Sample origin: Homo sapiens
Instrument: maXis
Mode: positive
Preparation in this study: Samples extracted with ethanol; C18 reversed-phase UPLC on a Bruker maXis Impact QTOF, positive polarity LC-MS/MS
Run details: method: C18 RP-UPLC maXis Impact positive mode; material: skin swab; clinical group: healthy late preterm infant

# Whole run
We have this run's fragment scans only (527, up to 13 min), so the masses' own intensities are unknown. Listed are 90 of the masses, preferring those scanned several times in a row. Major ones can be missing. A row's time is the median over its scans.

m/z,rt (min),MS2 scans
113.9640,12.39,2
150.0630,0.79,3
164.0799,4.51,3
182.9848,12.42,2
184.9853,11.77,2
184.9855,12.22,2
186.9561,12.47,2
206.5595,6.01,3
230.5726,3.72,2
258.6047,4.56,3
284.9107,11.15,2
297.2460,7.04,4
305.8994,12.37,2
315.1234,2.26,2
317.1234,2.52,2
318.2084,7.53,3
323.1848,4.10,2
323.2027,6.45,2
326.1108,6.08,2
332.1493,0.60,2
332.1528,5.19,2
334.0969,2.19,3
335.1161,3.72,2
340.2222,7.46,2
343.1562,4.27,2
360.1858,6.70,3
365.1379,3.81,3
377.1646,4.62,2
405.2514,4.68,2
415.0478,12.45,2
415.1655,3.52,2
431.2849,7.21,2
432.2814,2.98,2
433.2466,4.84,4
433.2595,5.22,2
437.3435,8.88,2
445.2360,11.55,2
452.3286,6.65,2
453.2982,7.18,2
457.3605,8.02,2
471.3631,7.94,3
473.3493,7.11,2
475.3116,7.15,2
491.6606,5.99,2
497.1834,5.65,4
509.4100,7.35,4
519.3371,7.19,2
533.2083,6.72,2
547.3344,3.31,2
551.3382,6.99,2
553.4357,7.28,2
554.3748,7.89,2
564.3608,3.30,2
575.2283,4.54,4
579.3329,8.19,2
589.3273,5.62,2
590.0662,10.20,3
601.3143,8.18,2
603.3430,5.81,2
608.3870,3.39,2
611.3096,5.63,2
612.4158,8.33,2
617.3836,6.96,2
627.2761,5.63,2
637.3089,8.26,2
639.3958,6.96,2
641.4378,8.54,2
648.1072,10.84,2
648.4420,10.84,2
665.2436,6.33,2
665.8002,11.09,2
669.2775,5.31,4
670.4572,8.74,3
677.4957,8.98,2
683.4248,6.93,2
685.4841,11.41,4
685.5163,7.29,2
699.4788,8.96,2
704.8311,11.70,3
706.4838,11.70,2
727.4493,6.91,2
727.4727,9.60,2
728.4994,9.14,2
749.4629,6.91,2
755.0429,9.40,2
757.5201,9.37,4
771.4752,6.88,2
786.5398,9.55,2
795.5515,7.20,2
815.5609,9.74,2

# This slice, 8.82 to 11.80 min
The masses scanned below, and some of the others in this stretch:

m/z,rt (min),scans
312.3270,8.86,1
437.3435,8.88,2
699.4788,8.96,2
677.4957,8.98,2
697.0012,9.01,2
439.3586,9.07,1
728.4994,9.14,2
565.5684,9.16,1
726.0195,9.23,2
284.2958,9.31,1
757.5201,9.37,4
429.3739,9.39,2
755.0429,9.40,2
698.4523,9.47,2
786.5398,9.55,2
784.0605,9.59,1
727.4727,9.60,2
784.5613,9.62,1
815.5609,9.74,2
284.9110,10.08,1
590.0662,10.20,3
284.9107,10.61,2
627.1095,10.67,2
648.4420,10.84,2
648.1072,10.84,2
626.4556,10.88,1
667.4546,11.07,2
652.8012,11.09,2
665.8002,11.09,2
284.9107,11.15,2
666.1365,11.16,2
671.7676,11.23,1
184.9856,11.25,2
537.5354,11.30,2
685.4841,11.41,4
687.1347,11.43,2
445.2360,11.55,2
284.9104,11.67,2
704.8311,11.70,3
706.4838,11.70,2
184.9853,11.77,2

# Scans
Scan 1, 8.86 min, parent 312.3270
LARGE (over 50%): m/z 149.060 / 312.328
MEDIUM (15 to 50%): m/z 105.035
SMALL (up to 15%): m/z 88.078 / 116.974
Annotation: The ion is C20H42NO+. This scan alone may not settle the call. Some main peaks are unassigned, so the spectrum may be mixed.

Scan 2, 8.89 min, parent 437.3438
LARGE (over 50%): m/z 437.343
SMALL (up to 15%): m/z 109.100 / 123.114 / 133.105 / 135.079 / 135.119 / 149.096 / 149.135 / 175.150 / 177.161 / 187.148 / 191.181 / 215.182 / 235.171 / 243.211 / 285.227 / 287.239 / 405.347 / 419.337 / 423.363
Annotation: Ion formula probably C30H45O2+. (p = 0.70).
Ranked candidates for C30H46O3 [M+H-H2O]+: Ganoderic Acid Y, CC(=CCCC(C)C1CCC2(C)C3=CCC4C(C)(CCC(O)C4(C)C)C3=CCC12C)C(=O)O 16% | something else 84%
Annotated peaks: 437.343 = C30H45O2+ precursor | 287.239 = C20H31O+ loss of C10H14O | 243.211 = C18H27+ loss of C12H18O2 | 235.171 = C15H23O2+ | 215.182 = C16H23+ | 191.181 = C14H23+ | 187.148 = C14H19+ | 175.150 = C13H19+ | 149.096 = C10H13O+ | 135.079 = C9H11O+ | 109.100 = C8H13+

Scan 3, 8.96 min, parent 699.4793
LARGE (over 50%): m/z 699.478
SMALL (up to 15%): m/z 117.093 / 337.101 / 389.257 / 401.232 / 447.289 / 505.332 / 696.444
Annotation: Tentatively the lipid PC 30:4 (C38H68NO8P, [M+H]+). What was isolated is the M+1 isotope of that ion. (p = 0.60)

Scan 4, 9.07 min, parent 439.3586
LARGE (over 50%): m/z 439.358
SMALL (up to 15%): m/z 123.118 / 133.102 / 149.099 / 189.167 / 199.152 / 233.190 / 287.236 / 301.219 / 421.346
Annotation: Likely formula C30H46O2 ([M+H]+, ion C30H47O2+). (p = 0.77).
Ranked candidates for C30H46O2 [M+H]+: CC1(C)C=C2C3CC(=O)C4C5(C)CCC(=O)C(C)(C)C5CCC4(C)C3(C)CCC2(C)CC1 13% | something else 87%
Annotated peaks: 439.358 = C30H47O2+ precursor | 421.346 = C30H45O+ loss of H2O | 301.219 = C20H29O2+ loss of C10H18 | 287.236 = C20H31O+ loss of C10H16O | 233.190 = C16H25O+ | 133.102 = C10H13+ | 123.118 = C9H15+

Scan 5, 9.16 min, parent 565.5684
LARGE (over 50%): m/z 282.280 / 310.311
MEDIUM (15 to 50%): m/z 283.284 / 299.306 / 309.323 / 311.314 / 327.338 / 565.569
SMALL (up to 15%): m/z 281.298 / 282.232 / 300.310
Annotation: [M+H]+ of C36H72N2O2; probably N-[2-(hexadecanoylamino)ethyl]octadecanamide, CCCCCCCCCCCCCCCCCC(=O)NCCNC(=O)CCCCCCCCCCCCCCC or a near isomer. (p = 0.73).
Annotated peaks: 565.569 = C36H73N2O2+ precursor | 327.338 = C20H43N2O+ | 310.311 = C20H40NO+ | 309.323 = C20H41N2+ | 299.306 = C18H39N2O+ | 282.280 = C18H36NO+ | 281.298 = C18H37N2+

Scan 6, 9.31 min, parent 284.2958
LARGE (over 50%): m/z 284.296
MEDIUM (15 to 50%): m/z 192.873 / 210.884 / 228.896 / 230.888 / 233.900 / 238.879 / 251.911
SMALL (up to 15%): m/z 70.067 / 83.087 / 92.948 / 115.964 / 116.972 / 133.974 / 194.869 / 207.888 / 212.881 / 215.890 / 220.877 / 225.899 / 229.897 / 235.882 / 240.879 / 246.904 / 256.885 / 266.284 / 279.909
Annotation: Likely inorganic or metal-containing ion. (p = 0.80)

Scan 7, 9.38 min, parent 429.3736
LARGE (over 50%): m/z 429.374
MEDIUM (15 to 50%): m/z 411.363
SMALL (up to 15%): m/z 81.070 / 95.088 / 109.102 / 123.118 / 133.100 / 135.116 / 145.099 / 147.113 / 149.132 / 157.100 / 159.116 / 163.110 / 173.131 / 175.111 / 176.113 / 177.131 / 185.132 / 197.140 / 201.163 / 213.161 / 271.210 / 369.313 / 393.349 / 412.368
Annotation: Likely formula C29H48O2 ([M+H]+, ion C29H49O2+). (p = 0.78).
Ranked candidates for C29H48O2 [M+H]+: CCC(CCC(C)C1CCC2C3C(=O)C=C4CC(O)CCC4(C)C3CCC12C)C(C)C 12% | CCC(CCC(C)C1CCC2C3C(C=O)=C4CC(O)CCC4(C)C3CCC12C)C(C)C 8% | Stigmastane-3,6-dione, CCC(CCC(C)C1CCC2C3CC(=O)C4CC(=O)CCC4(C)C3CCC12C)C(C)C 4% | something else 76%
Annotated peaks: 429.374 = C29H49O2+ precursor | 411.363 = C29H47O+ loss of H2O | 393.349 = C29H45+ loss of 2 H2O | 369.313 = C26H41O+ loss of C3H8O | 201.163 = C15H21+ | 185.132 = C14H17+ | 175.111 = C12H15O+ | 173.131 = C13H17+ | 163.110 = C11H15O+ | 159.116 = C12H15+ | 157.100 = C12H13+ | 149.132 = C11H17+ | 135.116 = C10H15+ | 133.100 = C10H13+ | 123.118 = C9H15+ | 109.102 = C8H13+ | 81.070 = C6H9+

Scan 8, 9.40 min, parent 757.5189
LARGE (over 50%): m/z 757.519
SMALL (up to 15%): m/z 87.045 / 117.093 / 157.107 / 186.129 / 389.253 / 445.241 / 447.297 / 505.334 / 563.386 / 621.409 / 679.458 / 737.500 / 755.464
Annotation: Ion formula probably C42H75N2NaO6P+. This ion alone may not settle the call. (p = 0.83).
Annotated peaks: 757.519 = C42H75N2NaO6P+ precursor | 445.241 = C19H39N2NaO6P+ | 186.129 = C13H16N+ | 117.093 = C6H13O2+ | 87.045 = C4H7O2+

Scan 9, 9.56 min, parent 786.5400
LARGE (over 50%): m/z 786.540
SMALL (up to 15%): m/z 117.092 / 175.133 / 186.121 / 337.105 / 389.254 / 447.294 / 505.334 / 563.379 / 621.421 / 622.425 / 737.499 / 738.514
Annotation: Probably PC O-36:6, C44H78NO7P, as [M+Na]+. This ion alone may not settle the call. (p = 0.72).
Annotated peaks: 786.540 = C44H78NNaO7P+ precursor | 738.514 = C43H74NNaO5P+ loss of CH4O2 | 175.133 = C9H19O3+ | 117.092 = C6H13O2+

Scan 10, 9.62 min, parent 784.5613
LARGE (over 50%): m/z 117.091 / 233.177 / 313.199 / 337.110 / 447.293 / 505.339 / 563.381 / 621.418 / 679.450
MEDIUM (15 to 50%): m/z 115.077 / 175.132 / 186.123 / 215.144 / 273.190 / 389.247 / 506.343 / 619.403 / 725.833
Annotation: Ion formula probably C44H83NO6PS+. This scan alone may not settle the call. (p = 0.64).
Annotated peaks: 273.190 = C15H29O2S+ | 215.144 = C15H19O+ | 175.132 = C9H19O3+ | 117.091 = C6H13O2+ | 115.077 = C6H11O2+

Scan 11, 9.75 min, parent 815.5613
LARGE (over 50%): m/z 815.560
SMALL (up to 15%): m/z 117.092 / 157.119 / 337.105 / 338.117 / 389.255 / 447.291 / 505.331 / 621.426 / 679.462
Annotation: Ion formula probably C46H81NaO8P+. This ion alone may not settle the call. (p = 0.63).
Annotated peaks: 815.560 = C46H81NaO8P+ precursor | 117.092 = C6H13O2+

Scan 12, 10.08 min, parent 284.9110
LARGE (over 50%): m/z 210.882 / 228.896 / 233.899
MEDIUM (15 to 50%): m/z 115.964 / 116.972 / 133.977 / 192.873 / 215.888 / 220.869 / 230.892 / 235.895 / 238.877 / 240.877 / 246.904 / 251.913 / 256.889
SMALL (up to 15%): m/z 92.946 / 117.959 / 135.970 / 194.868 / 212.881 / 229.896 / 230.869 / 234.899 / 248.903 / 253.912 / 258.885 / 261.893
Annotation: Likely inorganic or metal-containing ion. (p = 0.80)

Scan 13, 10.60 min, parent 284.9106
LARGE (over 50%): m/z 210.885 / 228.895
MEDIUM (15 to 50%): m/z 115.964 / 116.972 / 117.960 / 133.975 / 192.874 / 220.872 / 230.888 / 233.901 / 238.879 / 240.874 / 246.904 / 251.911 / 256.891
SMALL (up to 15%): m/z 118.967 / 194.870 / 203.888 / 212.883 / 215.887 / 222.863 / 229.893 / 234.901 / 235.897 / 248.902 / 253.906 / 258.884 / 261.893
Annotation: Likely inorganic or metal-containing ion. (p = 0.80)

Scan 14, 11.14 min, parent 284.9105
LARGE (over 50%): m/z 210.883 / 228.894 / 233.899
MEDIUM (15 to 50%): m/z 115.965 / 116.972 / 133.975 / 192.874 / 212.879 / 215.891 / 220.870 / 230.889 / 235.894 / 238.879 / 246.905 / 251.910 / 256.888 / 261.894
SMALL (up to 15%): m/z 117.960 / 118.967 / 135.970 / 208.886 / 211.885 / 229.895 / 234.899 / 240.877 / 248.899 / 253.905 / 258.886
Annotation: Likely inorganic or metal-containing ion. (p = 0.80)

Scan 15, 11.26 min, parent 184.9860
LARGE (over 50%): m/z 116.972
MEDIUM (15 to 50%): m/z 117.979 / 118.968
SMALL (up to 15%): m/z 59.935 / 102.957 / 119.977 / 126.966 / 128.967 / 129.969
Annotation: Likely inorganic or metal-containing ion. (p = 0.80)

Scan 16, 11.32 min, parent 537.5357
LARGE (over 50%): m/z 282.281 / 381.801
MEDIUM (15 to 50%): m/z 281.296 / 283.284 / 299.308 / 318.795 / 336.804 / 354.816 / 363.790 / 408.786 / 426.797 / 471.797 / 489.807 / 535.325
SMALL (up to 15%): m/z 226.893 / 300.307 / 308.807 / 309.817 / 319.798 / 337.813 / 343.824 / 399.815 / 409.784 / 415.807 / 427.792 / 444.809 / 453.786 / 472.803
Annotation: [M+H]+ of C34H68N2O2; a weak lead is N-[2-(hexadecanoylamino)ethyl]hexadecanamide, CCCCCCCCCCCCCCCC(=O)NCCNC(=O)CCCCCCCCCCCCCCC or something close to it. Some main peaks are unassigned, so the spectrum may be mixed.

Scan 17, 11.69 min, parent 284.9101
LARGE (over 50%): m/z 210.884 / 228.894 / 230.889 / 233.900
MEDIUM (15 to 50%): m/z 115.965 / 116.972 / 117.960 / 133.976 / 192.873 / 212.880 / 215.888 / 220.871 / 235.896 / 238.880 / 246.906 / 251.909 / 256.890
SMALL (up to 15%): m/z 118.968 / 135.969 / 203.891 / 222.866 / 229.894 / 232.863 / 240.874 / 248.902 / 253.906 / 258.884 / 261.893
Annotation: Likely inorganic or metal-containing ion. (p = 0.80)

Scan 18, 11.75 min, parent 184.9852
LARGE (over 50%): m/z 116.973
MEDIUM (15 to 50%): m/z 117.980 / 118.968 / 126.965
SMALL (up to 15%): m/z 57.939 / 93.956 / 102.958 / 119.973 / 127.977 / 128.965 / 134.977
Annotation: Likely inorganic or metal-containing ion. (p = 0.80)

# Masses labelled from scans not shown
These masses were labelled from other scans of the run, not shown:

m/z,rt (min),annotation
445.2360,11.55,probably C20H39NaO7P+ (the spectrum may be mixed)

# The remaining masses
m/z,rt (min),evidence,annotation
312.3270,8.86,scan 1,probably C20H42NO+ (the spectrum may be mixed)
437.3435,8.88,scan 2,tentatively C30H45O2+
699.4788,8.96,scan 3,perhaps an isotope peak of C38H69NO8P+
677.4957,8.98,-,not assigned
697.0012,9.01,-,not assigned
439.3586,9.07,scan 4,probably C30H46O2 [M+H]+
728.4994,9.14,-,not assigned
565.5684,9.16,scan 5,"likely N-[2-(hexadecanoylamino)ethyl]octadecanamide or an isomer, C36H72N2O2 [M+H]+, usually a lab contaminant"
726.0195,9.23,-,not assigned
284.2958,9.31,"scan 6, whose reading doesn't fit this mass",not assigned
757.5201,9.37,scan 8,tentatively C42H75N2NaO6P+
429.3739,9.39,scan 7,probably C29H48O2 [M+H]+
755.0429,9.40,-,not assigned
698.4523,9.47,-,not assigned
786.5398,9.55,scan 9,"likely PC O-36:6, C44H78NO7P [M+Na]+"
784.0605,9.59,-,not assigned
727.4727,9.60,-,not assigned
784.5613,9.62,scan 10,tentatively C44H83NO6PS+
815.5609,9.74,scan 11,tentatively C46H81NaO8P+
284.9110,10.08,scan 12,probably an inorganic or metal-containing ion
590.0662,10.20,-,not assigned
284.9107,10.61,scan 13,probably an inorganic or metal-containing ion
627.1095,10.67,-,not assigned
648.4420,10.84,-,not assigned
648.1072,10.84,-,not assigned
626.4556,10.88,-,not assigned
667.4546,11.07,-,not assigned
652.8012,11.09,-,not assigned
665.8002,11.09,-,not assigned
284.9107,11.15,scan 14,probably an inorganic or metal-containing ion
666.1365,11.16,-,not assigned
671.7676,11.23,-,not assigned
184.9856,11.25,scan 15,probably an inorganic or metal-containing ion
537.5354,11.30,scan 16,"tentatively N-[2-(hexadecanoylamino)ethyl]hexadecanamide or an isomer, C34H68N2O2 [M+H]+ (the spectrum may be mixed), usually a lab contaminant"
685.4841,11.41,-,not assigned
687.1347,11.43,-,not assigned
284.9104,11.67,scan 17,probably an inorganic or metal-containing ion
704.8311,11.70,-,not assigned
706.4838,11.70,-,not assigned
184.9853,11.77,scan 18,probably an inorganic or metal-containing ion